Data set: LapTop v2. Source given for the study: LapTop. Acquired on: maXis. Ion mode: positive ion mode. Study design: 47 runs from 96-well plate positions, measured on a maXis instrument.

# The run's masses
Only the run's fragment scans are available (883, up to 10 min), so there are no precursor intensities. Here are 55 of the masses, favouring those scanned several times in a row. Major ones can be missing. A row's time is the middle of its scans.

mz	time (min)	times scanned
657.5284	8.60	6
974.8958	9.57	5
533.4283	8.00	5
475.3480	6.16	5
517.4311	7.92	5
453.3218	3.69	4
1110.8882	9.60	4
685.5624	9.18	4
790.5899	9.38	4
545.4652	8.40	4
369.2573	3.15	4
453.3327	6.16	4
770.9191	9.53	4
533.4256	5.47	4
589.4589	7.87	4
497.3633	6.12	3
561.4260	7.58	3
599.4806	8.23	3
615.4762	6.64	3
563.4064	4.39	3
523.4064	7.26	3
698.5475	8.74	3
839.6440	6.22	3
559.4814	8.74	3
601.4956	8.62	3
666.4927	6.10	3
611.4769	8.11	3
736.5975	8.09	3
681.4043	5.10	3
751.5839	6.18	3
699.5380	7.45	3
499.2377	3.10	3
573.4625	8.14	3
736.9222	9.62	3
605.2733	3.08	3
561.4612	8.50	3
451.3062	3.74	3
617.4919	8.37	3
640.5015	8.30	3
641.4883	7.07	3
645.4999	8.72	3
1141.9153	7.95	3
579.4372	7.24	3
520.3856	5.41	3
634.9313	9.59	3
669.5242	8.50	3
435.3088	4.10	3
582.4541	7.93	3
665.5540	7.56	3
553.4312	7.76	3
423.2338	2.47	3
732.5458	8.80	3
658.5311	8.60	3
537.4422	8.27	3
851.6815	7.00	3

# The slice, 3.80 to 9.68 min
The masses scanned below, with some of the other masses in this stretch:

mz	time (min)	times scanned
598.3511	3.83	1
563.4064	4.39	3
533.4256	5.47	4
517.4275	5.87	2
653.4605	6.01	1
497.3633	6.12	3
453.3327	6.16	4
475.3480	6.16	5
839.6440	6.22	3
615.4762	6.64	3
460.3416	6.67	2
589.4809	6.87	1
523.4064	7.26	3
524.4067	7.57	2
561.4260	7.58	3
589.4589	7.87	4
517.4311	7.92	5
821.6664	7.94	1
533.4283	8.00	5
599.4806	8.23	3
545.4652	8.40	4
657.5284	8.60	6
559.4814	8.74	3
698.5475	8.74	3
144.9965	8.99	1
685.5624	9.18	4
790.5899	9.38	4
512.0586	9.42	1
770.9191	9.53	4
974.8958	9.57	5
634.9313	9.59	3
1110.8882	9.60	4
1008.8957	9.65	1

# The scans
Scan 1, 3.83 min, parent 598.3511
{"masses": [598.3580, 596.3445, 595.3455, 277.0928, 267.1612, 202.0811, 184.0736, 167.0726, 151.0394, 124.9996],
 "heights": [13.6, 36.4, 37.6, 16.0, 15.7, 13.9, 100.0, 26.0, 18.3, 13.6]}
Ion formula probably C31H53NO8P+.
Assigned peaks: 124.9996 = C2H6O4P+; 151.0394 = C8H7O3+; 167.0726 = C12H9N+•; 184.0736 = C5H15NO4P+; 267.1612 = C18H21NO+•

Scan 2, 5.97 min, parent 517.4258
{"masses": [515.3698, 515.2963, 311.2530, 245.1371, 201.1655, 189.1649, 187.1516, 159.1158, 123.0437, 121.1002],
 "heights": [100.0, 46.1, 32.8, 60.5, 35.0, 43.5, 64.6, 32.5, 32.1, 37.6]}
Ion formula probably C33H57O4+.

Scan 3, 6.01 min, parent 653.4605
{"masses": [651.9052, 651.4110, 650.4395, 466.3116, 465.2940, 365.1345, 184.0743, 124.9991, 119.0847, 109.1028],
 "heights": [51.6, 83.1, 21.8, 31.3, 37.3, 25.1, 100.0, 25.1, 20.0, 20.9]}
Ion formula probably C36H66N2O6P+. This scan alone may not settle the call.

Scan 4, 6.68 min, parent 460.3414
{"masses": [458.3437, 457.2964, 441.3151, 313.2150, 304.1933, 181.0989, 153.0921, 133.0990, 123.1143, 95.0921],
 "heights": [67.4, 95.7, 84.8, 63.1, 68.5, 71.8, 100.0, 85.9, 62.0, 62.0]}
Ion formula probably C28H46NO4+.

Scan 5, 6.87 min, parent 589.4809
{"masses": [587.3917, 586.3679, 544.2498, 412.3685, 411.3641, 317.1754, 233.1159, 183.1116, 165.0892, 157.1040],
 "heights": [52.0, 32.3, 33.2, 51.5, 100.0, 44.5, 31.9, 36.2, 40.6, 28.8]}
Ion formula probably C37H65O5+.

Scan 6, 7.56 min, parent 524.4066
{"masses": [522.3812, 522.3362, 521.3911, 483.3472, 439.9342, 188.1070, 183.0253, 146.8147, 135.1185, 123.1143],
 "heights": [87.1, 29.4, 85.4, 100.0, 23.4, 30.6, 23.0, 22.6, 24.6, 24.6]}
Ion formula probably C27H59NO6P+. This scan alone may not settle the call.

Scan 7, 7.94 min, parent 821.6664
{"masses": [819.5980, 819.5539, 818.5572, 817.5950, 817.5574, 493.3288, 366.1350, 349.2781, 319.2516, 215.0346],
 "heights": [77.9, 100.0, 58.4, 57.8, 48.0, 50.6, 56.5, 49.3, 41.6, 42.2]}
Ion formula probably C53H89O6+. Some main peaks are unassigned, so the spectrum may be mixed.

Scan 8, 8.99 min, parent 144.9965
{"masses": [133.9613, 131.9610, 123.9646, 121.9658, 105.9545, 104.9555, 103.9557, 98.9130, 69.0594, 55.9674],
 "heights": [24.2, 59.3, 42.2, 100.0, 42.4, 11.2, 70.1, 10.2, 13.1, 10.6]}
Reads as inorganic or metal-containing ion. Estimated probability 0.80.

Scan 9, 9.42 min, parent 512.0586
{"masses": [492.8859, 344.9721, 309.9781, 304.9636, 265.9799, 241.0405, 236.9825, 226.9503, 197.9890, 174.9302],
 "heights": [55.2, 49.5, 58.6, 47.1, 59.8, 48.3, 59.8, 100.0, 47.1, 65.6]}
Reads as inorganic or metal-containing ion. Estimated probability 0.65.

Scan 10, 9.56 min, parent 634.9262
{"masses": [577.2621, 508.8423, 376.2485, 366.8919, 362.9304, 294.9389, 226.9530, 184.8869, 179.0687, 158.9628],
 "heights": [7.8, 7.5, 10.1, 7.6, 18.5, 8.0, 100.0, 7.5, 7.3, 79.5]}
Reads as inorganic or metal-containing ion. Estimated probability 0.65.

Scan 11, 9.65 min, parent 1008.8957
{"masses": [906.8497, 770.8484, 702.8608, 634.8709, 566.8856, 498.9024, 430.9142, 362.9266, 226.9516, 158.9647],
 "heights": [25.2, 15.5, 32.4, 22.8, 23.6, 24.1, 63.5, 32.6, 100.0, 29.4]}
Ion formula probably C65H118NO6+. Some main peaks are unassigned, so the spectrum may be mixed.

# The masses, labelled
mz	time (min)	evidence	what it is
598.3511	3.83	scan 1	tentatively C31H53NO8P+
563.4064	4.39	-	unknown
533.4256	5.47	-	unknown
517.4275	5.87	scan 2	tentatively C33H57O4+
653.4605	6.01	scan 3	tentatively C36H66N2O6P+
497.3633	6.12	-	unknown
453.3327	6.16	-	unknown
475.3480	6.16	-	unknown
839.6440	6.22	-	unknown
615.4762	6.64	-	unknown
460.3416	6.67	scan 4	tentatively C28H46NO4+
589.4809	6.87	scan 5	tentatively C37H65O5+
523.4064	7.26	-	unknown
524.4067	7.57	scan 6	tentatively C27H59NO6P+
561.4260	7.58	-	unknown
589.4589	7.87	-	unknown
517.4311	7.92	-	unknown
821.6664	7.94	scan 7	tentatively C53H89O6+ (the spectrum may be mixed)
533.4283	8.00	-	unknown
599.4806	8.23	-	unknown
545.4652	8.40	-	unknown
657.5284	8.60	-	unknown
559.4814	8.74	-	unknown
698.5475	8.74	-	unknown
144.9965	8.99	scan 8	probably an inorganic or metal-containing ion
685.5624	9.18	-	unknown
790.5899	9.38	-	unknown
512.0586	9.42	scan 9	probably an inorganic or metal-containing ion
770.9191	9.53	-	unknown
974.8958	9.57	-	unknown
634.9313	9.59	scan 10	probably an inorganic or metal-containing ion
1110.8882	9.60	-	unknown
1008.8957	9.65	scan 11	tentatively C65H118NO6+ (the spectrum may be mixed)